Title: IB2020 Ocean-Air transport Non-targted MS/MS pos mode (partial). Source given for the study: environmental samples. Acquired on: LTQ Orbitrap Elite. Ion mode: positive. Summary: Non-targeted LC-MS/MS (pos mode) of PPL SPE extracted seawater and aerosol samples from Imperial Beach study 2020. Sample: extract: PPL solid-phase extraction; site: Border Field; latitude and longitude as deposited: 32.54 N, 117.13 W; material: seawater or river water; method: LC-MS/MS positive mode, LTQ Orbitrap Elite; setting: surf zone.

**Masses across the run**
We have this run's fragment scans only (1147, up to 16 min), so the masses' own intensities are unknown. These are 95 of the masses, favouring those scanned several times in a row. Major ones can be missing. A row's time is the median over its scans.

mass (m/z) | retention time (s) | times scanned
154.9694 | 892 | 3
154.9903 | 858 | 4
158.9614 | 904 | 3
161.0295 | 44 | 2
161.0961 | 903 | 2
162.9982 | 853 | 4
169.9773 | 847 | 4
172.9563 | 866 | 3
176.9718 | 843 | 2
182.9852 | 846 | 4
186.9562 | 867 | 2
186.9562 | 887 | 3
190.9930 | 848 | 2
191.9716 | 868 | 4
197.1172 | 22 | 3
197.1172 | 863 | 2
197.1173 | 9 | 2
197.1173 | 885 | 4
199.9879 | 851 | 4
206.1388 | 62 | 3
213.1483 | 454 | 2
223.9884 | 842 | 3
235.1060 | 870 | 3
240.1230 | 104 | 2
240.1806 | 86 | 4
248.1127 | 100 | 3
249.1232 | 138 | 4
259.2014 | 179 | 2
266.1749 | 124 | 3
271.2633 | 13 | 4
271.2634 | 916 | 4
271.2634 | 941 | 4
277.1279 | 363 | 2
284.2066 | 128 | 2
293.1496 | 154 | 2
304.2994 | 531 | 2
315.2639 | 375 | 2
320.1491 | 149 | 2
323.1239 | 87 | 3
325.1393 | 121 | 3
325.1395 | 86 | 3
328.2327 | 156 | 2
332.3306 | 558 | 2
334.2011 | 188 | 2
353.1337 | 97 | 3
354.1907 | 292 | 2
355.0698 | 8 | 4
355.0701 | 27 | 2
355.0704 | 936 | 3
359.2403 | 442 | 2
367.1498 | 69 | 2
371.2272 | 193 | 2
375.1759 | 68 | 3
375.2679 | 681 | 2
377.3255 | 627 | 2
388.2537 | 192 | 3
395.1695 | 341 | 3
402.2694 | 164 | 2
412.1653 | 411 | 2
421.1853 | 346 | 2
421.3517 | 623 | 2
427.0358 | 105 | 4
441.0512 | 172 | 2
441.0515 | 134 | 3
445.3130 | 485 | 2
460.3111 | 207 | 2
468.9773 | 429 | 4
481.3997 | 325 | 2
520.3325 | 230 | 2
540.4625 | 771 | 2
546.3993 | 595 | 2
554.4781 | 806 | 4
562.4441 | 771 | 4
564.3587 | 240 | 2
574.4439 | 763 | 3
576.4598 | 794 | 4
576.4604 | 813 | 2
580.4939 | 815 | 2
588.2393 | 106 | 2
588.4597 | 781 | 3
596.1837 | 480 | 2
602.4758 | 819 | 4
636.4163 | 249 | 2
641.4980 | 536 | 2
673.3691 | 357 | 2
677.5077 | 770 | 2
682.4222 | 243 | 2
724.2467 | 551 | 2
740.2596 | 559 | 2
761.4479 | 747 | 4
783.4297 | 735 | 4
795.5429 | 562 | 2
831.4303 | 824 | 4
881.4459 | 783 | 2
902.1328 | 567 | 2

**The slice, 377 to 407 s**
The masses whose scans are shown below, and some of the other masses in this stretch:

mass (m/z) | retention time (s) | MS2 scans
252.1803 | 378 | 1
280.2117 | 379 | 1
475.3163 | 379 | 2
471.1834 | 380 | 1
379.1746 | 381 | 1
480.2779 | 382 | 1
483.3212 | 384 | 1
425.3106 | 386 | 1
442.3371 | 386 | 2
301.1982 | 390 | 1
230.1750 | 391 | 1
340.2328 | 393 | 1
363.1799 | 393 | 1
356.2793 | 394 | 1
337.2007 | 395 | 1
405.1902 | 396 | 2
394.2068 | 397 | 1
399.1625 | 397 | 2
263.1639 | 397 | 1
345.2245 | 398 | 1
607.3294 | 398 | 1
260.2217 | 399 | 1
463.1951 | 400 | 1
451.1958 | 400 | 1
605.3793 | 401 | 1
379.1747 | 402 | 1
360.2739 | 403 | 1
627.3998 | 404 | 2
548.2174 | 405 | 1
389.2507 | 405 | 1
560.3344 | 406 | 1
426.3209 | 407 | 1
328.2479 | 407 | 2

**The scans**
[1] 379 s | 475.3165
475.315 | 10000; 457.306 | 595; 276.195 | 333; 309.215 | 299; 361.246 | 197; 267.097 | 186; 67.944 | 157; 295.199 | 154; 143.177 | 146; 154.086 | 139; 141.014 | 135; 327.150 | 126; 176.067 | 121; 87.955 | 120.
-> The ion is C27H43N2O5+. This scan alone may not settle the call.

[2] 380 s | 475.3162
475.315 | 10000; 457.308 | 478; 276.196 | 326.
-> The ion is C27H43N2O5+. This scan alone may not settle the call.

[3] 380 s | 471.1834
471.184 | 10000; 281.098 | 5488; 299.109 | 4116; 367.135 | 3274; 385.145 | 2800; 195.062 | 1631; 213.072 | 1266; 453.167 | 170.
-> [M+Na]+ of C20H32O11, probably CC(O)CC(=O)OC(C)CC(=O)OC(C)CC(=O)OC(C)CC(=O)OC(C)CC(=O)O. (p = 0.78).
Peaks: 195.062 C8H12NaO4+ | 213.072 C8H14NaO5+ | 281.098 C12H18NaO6+ (C8H14O5 lost) | 299.109 C12H20NaO7+ (C8H12O4 lost) | 367.135 C16H24NaO8+ (C4H8O3 lost) | 385.145 C16H26NaO9+ (C4H6O2 lost) | 471.184 C20H32NaO11+ precursor
Possible structures for C20H32O11 [M+Na]+ (probability): CC(O)CC(=O)OC(C)CC(=O)OC(C)CC(=O)OC(C)CC(=O)OC(C)CC(=O)O 0.78 | none of these 0.22

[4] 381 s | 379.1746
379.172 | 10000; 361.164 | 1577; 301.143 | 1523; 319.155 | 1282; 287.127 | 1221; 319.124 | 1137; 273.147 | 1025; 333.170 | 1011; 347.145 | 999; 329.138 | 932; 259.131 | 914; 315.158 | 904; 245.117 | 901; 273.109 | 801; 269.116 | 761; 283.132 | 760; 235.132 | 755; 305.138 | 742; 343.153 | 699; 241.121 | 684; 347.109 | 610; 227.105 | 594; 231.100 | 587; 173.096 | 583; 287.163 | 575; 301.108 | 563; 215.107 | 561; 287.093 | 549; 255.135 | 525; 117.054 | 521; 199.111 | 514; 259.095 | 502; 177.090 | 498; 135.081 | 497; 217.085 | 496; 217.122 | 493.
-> Ion C20H27O7+, likely [M+H]+ of C20H26O7; structure open. (p = 0.89).
Peaks: 117.054 C5H9O3+ | 135.081 C9H11O+ | 173.096 C12H13O+ | 177.090 C11H13O2+ | 199.111 C14H15O+ (C6H12O6 lost) | 217.085 C13H13O3+ (C7H14O4 lost) | 217.122 C14H17O2+ (C6H10O5 lost) | 227.105 C15H15O2+ (C5H12O5 lost) | 231.100 C14H15O3+ (C6H12O4 lost) | 235.132 C14H19O3+ (C6H8O4 lost) | 241.121 C16H17O2+ (C4H10O5 lost) | 245.117 C15H17O3+ (C5H10O4 lost) | 259.095 C15H15O4+ (C5H12O3 lost) | 259.131 C16H19O3+ (C4H8O4 lost) | 269.116 C17H17O3+ | 273.147 C17H21O3+ (C3H6O4 lost) | 283.132 C18H19O3+ | 287.127 C17H19O4+ (C3H8O3 lost) | 287.163 C18H23O3+ (C2H4O4 lost) | 301.143 C18H21O4+ (C2H6O3 lost) | 315.158 C19H23O4+ (CH2O2 + H2O lost) | 329.138 C19H21O5+ | 343.153 C20H23O5+ (2 H2O lost) | 361.164 C20H25O6+ (H2O lost) | 379.172 C20H27O7+ precursor

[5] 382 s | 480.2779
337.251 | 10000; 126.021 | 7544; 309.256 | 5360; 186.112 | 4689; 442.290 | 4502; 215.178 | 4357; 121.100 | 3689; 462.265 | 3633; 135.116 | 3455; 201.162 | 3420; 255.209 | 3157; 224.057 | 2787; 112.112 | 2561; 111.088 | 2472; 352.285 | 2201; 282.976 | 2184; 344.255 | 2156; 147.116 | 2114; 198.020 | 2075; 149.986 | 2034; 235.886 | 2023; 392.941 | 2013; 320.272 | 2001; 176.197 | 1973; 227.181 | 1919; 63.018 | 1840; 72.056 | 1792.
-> Losses from the precursor: H2O to 462.265. Low-mass fragments fit 112.112 C7H14N+.

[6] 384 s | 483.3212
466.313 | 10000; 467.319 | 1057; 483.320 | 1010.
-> Best ion formula, uncertain: C29H43N2O4+. Some main peaks are unassigned, so the spectrum may be mixed.

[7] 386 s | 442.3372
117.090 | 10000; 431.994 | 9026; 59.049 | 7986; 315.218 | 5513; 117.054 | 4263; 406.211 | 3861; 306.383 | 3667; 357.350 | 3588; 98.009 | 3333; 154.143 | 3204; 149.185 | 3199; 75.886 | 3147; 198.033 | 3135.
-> The ion is C21H48NO8+. This scan alone may not settle the call.

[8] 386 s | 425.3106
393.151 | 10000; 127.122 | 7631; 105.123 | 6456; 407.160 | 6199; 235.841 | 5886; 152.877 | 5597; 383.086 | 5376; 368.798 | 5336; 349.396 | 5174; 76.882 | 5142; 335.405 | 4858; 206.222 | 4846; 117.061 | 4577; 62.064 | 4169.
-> Best ion formula, uncertain: C21H45O8+. This scan alone may not settle the call.

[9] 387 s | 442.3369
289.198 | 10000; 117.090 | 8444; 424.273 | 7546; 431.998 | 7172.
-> The ion is C21H48NO8+. This scan alone may not settle the call.

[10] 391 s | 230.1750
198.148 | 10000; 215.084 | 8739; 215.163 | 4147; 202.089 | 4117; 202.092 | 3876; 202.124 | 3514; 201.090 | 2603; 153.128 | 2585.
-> The ion is C12H24NO3+. This scan alone may not settle the call.

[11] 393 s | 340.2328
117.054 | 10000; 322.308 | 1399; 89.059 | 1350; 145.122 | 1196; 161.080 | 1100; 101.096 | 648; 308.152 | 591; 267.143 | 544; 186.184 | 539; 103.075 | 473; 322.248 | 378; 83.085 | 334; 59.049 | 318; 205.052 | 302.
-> [M+NH4]+ of C15H30O7, probably CCCCOCCOCCOCCOCCOCC(=O)OC. (p = 0.71).
Peaks: 89.059 C4H9O2+ | 101.096 C6H13O+ from *CCOCCCC | 103.075 C5H11O2+ | 117.054 C5H9O3+ from *CCOCC(=O)OC | 145.122 C8H17O2+ from *CCOCCOCCCC | 161.080 C7H13O4+ from *CCOCCOCC(=O)OC | 186.184 C11H24NO+ (C4H10O6 lost) | 267.143 C11H23O7+ from *OCCOCCOCCOCCOCC(=O)OC
Possible structures for C15H30O7 [M+NH4]+ (probability): CCCCOCCOCCOCCOCCOCC(=O)OC 0.71 | none of these 0.29

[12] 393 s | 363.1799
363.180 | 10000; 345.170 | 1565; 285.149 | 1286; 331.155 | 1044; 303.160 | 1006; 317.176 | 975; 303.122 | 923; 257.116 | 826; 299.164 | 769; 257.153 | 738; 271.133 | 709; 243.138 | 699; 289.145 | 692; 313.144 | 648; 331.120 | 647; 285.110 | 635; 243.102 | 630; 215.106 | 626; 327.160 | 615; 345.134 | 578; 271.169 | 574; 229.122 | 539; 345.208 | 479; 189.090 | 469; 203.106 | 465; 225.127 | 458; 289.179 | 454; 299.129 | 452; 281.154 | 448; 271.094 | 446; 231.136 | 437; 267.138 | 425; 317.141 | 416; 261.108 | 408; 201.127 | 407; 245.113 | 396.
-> Ion C20H27O6+, likely [M+H]+ of C20H26O6; structure open.

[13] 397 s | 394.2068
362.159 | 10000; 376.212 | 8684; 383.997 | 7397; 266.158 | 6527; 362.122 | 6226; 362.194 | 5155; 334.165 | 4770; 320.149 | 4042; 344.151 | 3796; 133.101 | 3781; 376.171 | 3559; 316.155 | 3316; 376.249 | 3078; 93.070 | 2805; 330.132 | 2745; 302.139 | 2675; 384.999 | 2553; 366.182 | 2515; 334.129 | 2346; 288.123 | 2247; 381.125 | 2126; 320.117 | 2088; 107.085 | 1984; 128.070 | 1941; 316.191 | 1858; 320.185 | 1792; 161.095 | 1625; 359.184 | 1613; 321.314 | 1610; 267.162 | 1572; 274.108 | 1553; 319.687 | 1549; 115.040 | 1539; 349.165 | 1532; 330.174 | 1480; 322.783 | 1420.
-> The ion is C17H32NO9+. Another ion of the same compound would help confirm this.

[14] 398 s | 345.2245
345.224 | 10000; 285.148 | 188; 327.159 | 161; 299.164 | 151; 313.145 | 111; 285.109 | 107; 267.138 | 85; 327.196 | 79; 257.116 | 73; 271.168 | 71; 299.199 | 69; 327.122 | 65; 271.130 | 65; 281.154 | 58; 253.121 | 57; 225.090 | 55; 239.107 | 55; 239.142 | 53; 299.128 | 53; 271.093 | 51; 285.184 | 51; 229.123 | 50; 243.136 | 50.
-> Likely calcium adduct ion: CaC16H37N2OS+. (p = 0.63)

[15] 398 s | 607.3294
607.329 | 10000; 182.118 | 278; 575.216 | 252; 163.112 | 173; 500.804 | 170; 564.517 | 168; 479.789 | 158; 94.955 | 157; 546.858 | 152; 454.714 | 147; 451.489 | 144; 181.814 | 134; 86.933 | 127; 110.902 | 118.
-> The ion is C27H52NaO13+. Another ion of the same compound would help confirm this.

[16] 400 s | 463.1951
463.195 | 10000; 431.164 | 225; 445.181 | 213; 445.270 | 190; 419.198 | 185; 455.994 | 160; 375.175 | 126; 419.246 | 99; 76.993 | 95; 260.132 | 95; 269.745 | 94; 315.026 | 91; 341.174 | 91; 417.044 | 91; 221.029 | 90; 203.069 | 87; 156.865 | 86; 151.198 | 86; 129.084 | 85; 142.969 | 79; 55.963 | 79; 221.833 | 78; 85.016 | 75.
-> Best ion formula, uncertain: C24H31O9+. This scan alone may not settle the call.

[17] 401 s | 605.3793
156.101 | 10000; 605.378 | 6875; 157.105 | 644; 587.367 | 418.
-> Best ion formula, uncertain: C33H53N2O8+. (p = 0.56).
Peaks: 156.101 C8H14NO2+ | 587.367 C33H51N2O7+ (H2O lost) | 605.378 C33H53N2O8+ precursor

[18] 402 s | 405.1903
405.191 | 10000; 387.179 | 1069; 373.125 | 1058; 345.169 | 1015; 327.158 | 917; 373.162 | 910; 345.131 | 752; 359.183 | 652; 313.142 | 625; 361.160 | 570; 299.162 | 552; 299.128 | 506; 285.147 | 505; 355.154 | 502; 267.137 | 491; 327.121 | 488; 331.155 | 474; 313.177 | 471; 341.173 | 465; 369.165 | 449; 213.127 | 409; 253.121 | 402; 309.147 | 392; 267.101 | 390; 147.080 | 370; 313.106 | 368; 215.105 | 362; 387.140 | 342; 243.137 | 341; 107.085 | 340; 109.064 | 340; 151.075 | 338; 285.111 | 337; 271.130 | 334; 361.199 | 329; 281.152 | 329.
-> Ion C22H29O7+, likely [M+H]+ of C22H28O7; structure open. (p = 0.90). Class: Prenol lipids.
Peaks: 107.085 C8H11+ | 109.064 C7H9O+ | 147.080 C10H11O+ | 151.075 C9H11O2+ | 213.127 C15H17O+ (C7H12O6 lost) | 215.105 C14H15O2+ (C8H14O5 lost) | 243.137 C16H19O2+ (C6H10O5 lost) | 253.121 C17H17O2+ (C5H12O5 lost) | 267.137 C18H19O2+ (C4H10O5 lost) | 281.152 C19H21O2+ (C3H8O5 lost) | 285.111 C17H17O4+ (C5H12O3 lost) | 285.147 C18H21O3+ (C4H8O4 lost) | 299.162 C19H23O3+ (C3H6O4 lost) | 309.147 C20H21O3+ | 313.142 C19H21O4+ (C3H8O3 lost) | 327.121 C19H19O5+ | 327.158 C20H23O4+ (C2H6O3 lost) | 341.173 C21H25O4+ (CH2O2 + H2O lost) | 345.131 C19H21O6+ (C3H8O lost) | 345.169 C20H25O5+ (C2H4O2 lost) | 359.183 C21H27O5+ (CH2O2 lost) | 361.199 C21H29O5+ (CO2 lost) | 373.162 C21H25O6+ (CH4O lost) | 387.179 C22H27O6+ (H2O lost) | 405.191 C22H29O7+ precursor

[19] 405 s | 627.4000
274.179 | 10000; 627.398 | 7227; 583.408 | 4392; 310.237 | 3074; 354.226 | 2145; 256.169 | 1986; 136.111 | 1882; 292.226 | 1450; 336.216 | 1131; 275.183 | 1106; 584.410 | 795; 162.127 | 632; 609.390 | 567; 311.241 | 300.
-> Ion C36H55N2O7+, likely [M+H]+ of C36H54N2O7; structure open. (p = 0.84).
Peaks: 136.111 C9H14N+ | 162.127 C11H16N+ | 256.169 C17H22NO+ | 274.179 C17H24NO2+ | 292.226 C18H30NO2+ | 310.237 C18H32NO3+ | 336.216 C19H30NO4+ | 354.226 C19H32NO5+ | 583.408 C35H55N2O5+ (CO2 lost) | 627.398 C36H55N2O7+ precursor

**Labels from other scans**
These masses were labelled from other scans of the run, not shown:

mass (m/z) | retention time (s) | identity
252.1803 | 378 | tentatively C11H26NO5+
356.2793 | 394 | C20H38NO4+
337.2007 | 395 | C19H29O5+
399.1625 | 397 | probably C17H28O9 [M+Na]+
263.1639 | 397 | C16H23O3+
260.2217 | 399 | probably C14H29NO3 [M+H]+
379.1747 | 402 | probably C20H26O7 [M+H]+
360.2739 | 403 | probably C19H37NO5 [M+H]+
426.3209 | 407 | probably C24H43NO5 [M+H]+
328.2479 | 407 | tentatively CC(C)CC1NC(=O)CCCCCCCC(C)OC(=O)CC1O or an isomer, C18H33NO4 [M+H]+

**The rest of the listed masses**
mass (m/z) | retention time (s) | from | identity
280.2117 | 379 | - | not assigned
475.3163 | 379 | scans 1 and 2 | probably C27H43N2O5+
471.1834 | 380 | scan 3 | likely CC(O)CC(=O)OC(C)CC(=O)OC(C)CC(=O)OC(C)CC(=O)OC(C)CC(=O)O, C20H32O11 [M+Na]+
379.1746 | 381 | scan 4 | probably C20H26O7 [M+H]+
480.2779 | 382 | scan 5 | not assigned
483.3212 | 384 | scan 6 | tentatively C29H43N2O4+ (the spectrum may be mixed)
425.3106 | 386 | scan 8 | tentatively C21H45O8+
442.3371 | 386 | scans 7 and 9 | probably C21H48NO8+
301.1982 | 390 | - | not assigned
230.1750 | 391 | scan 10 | probably C12H24NO3+
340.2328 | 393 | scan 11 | likely CCCCOCCOCCOCCOCCOCC(=O)OC, C15H30O7 [M+NH4]+, usually a lab contaminant
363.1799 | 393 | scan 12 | probably C20H26O6 [M+H]+
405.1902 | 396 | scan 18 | probably C22H28O7 [M+H]+
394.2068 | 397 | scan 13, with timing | probably [M+NH4]+ of the molecule that gives 399.1625 (C17H28O9)
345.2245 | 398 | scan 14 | probably a calcium adduct ion
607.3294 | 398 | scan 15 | probably C27H52NaO13+
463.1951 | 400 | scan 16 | tentatively C24H31O9+
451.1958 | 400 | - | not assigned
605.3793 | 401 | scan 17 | tentatively C33H53N2O8+
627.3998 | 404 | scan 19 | probably C36H54N2O7 [M+H]+
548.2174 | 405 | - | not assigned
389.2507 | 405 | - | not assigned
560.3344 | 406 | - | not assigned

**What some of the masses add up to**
- At 397 s, 2 masses probably come from one molecule, C17H28O9: 399.1625 [M+Na]+ and 394.2068 [M+NH4]+.